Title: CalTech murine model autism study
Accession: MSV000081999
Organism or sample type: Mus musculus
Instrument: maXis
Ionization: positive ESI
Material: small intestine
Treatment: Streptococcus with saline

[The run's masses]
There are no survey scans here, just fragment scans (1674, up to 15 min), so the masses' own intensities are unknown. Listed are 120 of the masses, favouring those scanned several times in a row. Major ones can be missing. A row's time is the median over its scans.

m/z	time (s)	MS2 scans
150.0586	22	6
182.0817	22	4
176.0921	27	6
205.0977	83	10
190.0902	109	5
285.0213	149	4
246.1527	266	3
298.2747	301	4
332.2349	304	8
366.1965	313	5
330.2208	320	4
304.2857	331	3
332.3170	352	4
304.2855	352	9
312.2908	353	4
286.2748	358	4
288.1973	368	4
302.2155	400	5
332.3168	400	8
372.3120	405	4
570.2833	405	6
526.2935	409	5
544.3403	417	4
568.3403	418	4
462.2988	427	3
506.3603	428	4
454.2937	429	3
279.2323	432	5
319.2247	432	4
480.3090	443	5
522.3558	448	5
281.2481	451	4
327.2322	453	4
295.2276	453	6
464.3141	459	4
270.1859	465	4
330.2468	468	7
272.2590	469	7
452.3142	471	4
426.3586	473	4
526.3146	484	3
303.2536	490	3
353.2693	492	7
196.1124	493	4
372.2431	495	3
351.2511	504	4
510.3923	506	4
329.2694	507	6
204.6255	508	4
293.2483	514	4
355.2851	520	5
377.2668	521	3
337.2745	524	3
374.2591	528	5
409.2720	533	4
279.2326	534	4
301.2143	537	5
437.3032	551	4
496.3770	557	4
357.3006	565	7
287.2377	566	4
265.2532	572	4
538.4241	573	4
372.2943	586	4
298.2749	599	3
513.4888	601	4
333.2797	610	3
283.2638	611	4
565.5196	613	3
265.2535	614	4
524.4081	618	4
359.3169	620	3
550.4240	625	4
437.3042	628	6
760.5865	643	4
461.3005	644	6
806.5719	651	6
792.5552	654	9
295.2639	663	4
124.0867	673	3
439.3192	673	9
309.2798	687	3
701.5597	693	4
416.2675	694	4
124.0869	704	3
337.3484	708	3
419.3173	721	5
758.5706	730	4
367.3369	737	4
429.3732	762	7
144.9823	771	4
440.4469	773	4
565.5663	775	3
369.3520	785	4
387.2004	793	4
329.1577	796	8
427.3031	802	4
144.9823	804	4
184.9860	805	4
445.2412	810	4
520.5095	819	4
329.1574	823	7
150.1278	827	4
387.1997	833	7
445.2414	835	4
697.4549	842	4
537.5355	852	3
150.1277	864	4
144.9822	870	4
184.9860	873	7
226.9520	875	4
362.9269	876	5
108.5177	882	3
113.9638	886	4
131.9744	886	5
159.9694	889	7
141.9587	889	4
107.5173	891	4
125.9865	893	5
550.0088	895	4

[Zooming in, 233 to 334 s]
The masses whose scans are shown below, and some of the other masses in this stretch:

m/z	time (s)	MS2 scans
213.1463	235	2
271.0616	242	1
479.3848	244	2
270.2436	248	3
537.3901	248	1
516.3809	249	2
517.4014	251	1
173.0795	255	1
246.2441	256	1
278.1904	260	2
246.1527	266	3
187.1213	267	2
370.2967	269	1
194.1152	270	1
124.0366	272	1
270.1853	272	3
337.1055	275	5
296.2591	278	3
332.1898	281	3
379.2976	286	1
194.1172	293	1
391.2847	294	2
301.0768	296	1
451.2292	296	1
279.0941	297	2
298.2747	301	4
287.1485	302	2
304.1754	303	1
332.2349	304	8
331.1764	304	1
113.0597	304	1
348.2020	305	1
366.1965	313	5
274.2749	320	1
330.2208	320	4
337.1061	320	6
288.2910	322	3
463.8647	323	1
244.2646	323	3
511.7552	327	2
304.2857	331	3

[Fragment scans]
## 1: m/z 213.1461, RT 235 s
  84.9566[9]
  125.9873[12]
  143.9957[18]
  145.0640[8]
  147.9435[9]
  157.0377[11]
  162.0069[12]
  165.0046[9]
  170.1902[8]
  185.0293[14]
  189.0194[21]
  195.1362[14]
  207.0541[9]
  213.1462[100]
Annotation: Neutral losses: H2O to 195.1362.

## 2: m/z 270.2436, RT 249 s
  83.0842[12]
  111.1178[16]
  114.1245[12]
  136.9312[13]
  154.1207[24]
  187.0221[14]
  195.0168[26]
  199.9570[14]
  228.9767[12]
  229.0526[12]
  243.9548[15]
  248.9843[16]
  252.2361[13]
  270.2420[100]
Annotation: Ion formula probably C16H32NO2+. Much of the strong signal is not assigned to this ion.

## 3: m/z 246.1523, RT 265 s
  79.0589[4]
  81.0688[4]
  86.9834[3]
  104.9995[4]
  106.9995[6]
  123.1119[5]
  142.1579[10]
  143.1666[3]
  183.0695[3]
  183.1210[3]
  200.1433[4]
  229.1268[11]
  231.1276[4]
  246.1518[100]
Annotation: Ion formula probably C12H24NO2S+.

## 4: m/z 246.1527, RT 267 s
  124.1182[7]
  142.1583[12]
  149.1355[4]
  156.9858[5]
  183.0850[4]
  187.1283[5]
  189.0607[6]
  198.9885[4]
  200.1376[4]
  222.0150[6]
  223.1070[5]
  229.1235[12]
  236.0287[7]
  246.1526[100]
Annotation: Ion formula C12H24NO2S+; adduct and structure open. A better scan would help confirm this.

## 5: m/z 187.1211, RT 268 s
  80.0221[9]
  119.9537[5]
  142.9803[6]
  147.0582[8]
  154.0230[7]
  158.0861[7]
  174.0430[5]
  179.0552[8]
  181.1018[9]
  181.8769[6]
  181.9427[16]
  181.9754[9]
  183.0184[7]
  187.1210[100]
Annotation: Ion formula C10H16N2Na+; adduct and structure open. Another ion of the same compound would help confirm this.

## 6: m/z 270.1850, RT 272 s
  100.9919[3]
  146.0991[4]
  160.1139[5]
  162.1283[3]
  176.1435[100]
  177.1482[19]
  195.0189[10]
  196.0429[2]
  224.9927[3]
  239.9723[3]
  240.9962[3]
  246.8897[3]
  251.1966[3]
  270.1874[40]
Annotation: Ion formula probably C18H24NO+. A better scan would help confirm this. (p = 0.72)

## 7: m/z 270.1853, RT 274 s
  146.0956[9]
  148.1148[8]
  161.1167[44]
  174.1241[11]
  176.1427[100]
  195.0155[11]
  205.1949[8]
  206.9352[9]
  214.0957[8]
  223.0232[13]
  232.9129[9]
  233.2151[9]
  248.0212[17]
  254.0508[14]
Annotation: Ion formula probably C18H24NO+.

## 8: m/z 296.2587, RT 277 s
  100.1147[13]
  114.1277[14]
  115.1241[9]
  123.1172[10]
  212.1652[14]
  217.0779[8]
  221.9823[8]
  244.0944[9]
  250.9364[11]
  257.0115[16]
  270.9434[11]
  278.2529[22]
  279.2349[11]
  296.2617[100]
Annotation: Small ions: 123.1172 C9H15+, 114.1277 C7H16N+.

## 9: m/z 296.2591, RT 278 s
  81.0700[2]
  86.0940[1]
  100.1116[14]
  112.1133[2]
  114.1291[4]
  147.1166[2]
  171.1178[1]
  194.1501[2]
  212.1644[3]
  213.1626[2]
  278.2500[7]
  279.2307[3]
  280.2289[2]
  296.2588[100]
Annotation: Ion formula C18H34NO2+; adduct and structure open. (p = 0.99)

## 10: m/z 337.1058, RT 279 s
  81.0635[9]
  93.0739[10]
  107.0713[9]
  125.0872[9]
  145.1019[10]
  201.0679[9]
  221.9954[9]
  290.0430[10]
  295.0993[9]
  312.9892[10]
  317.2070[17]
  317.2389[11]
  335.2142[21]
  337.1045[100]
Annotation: Small ions: 145.1019 C11H13+.

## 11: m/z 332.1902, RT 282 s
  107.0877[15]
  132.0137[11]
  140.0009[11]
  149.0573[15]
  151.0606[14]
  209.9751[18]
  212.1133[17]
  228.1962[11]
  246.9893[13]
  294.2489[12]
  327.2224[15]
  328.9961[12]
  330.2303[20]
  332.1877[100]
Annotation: Not annotated.

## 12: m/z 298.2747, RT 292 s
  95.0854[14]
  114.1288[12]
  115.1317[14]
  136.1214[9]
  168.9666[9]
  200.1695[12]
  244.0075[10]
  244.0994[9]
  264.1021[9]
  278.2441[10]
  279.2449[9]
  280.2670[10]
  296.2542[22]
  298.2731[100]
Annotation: Ion formula C18H36NO2+; adduct and structure open.

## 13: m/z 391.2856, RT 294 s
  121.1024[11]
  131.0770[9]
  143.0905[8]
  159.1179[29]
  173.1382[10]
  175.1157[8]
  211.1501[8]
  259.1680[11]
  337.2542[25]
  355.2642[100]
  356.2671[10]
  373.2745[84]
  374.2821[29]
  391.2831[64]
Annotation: Neutral losses: H2O to 373.2745, 2 H2O to 355.2642, 3 H2O to 337.2542. C24H39O4+; most likely C24H38O4 as [M+H]+. No structure assigned. (p = 0.73). Class: Steroids and steroid derivatives.
Ranked candidates for C24H38O4 [M+H]+:
  0.07 3a,7k-chenodeoxy-cholic-acid, CC(CCC(=O)O)C1CCC2C3C(=O)CC4CC(O)CCC4(C)C3CCC12C
  0.06 3beta-Hydroxy-11-oxo-5beta-cholan-24-oic Acid, CC(CCC(=O)O)C1CCC2C3CCC4CC(O)CCC4(C)C3C(=O)CC12C
  0.03 CC(CCC(=O)O)C1CCC2C3CC(=O)C4CC(O)CCC4(C)C3CCC12C
  0.84 something else

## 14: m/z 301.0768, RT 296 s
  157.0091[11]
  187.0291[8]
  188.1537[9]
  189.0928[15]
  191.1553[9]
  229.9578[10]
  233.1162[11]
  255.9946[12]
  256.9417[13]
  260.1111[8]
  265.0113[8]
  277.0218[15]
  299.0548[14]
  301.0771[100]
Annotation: Ion formula probably C18H15NaOP+. Another ion of the same compound would help confirm this.

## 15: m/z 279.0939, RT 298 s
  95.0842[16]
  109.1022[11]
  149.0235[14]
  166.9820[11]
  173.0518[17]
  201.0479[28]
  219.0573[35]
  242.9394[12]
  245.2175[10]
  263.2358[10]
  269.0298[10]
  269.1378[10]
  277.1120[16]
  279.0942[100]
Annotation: Ion formula probably C18H16OP+.

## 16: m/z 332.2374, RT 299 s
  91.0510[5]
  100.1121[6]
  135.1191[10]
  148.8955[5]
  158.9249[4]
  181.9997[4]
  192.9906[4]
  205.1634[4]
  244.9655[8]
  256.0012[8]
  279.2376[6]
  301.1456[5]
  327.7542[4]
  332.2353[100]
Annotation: Small ions: 100.1121 C6H14N+.

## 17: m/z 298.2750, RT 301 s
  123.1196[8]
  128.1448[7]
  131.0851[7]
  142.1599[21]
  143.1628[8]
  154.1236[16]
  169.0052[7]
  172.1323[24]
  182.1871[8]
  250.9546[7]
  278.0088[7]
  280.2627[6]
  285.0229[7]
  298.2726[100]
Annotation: Ion formula C18H36NO2+; adduct and structure open.

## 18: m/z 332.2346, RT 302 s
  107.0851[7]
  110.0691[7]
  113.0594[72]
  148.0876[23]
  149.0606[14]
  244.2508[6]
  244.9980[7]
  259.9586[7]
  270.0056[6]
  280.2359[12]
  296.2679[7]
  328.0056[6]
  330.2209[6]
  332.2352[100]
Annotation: Small ions: 107.0851 C8H11+.

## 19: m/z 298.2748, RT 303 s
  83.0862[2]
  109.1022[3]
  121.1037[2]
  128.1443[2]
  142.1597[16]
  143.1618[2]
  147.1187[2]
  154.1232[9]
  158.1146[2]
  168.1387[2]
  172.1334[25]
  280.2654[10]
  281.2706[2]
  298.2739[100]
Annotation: Ion formula C18H36NO2+; adduct and structure open. A better scan would help confirm this. (p = 0.97)

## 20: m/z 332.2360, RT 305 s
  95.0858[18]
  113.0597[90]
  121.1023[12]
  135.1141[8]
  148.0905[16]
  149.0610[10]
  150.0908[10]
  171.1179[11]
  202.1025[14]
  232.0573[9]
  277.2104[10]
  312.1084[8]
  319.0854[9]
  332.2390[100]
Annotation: Small ions: 113.0597 C6H9O2+, 95.0858 C7H11+.

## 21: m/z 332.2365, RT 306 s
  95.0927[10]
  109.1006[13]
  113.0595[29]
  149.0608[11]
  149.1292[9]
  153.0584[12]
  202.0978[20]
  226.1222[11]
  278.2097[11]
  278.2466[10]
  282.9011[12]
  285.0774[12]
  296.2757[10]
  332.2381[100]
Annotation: Small ions: 113.0595 C6H9O2+, 109.1006 C8H13+.

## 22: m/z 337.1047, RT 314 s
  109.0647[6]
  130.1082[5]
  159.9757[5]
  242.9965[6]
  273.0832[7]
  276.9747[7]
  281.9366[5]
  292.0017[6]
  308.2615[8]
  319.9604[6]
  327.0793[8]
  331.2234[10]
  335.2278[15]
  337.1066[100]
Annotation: Small ions: 109.0647 C7H9O+.

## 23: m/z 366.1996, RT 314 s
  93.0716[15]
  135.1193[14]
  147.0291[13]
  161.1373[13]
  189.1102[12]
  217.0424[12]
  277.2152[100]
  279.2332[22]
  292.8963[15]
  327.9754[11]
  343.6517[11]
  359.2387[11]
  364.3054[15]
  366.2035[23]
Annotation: Small ions: 147.0291 C5H7O5+.

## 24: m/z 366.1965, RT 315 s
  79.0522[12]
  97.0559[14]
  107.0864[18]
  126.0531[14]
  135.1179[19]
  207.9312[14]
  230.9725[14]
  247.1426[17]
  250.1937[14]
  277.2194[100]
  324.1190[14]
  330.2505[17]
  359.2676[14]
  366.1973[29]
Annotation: No annotation.

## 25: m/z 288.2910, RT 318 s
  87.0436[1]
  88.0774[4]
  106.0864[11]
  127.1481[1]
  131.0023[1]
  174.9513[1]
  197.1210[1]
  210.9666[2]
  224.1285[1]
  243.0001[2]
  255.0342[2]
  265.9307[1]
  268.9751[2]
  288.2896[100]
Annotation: Ion formula probably C17H38NO2+. A better scan would help confirm this.

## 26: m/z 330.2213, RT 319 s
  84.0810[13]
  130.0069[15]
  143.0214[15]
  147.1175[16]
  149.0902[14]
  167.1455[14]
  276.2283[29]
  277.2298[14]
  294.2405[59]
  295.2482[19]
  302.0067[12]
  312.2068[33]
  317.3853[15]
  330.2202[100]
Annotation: Small ions: 147.1175 C11H15+, 84.0810 C5H10N+.

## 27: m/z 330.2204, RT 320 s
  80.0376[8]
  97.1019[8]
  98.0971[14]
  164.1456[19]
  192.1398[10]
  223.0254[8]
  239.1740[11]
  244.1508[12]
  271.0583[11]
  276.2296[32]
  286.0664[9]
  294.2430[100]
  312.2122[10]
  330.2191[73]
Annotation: Neutral losses: HCl to 294.2430. Small ions: 98.0971 C6H12N+.

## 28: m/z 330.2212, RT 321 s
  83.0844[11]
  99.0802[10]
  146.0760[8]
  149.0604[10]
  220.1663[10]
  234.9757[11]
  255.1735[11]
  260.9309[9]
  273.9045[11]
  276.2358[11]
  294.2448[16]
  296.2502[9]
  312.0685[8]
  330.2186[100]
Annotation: Neutral losses: HCl to 294.2448. Small ions: 99.0802 C6H11O+.

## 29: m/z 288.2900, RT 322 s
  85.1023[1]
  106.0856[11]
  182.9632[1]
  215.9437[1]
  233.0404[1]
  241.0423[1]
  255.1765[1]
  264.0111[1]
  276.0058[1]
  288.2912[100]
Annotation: Ion formula C17H38NO2+; adduct and structure open. (p = 1.00)

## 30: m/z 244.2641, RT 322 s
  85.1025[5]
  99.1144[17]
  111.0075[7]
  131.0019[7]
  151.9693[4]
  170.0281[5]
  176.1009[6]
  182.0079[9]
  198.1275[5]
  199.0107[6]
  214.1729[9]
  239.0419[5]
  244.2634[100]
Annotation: Ion formula probably C15H34NO+. A better scan would help confirm this.

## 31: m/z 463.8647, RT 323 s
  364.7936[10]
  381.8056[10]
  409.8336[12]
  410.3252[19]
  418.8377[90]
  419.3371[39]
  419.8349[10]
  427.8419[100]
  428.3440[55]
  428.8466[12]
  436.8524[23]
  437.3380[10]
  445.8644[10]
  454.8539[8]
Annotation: Neutral losses: HCN to 436.8524, 2 H2O to 427.8419, 3 H2O to 409.8336.

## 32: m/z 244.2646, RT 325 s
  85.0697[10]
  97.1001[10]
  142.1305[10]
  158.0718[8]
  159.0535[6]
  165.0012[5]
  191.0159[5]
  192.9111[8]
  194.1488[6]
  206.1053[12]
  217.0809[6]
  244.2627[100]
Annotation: Ion formula probably C15H34NO+. A better scan would help confirm this.

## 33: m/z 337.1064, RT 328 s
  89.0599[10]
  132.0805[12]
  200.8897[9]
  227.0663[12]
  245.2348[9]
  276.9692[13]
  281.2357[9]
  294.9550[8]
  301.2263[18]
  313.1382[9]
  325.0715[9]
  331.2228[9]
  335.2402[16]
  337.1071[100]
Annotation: Small ions: 132.0805 C9H10N+, 89.0599 C4H9O2+.

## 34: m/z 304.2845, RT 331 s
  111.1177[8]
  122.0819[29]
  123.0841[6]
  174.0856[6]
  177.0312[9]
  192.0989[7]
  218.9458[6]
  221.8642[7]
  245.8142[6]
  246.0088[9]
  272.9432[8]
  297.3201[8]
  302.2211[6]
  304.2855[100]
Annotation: Ion formula probably C17H38NO3+. A better scan would help confirm this.

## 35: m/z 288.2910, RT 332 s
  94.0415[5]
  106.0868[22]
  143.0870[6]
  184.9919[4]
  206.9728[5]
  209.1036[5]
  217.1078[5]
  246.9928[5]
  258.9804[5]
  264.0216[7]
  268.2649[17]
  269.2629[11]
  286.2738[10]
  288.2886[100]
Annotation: Ion formula probably C17H38NO2+. A better scan would help confirm this.

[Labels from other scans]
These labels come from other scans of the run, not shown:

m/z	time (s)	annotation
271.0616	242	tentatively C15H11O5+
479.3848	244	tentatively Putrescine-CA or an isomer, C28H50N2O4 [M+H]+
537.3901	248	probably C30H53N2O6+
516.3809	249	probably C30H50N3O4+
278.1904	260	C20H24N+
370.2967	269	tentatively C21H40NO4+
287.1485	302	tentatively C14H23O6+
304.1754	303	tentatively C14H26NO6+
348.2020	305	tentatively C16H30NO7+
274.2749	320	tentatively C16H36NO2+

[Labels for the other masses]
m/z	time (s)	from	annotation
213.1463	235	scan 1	unknown
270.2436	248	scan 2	tentatively C16H32NO2+ (the spectrum may be mixed)
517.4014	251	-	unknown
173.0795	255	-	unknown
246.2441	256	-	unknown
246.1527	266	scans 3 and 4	tentatively C12H24NO2S+
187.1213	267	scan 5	probably C10H16N2Na+
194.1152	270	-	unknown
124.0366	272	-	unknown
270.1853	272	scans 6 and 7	tentatively C18H24NO+
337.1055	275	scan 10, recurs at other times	unknown (perhaps background, or a peak's tail)
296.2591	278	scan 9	C18H34NO2+
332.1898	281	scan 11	unknown
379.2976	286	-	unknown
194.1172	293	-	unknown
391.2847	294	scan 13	probably C24H38O4 [M+H]+
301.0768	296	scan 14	tentatively C18H15NaOP+
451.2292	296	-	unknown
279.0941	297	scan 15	tentatively C18H16OP+
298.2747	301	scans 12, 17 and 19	probably C18H36NO2+
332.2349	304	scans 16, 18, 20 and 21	unknown
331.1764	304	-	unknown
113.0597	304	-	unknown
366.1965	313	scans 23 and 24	unknown
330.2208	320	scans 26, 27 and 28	unknown
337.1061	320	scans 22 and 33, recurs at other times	unknown (perhaps background, or a peak's tail)
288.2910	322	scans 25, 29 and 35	tentatively C17H38NO2+
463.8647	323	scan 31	unknown
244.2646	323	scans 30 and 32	tentatively C15H34NO+
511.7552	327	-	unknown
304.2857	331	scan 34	tentatively C17H38NO3+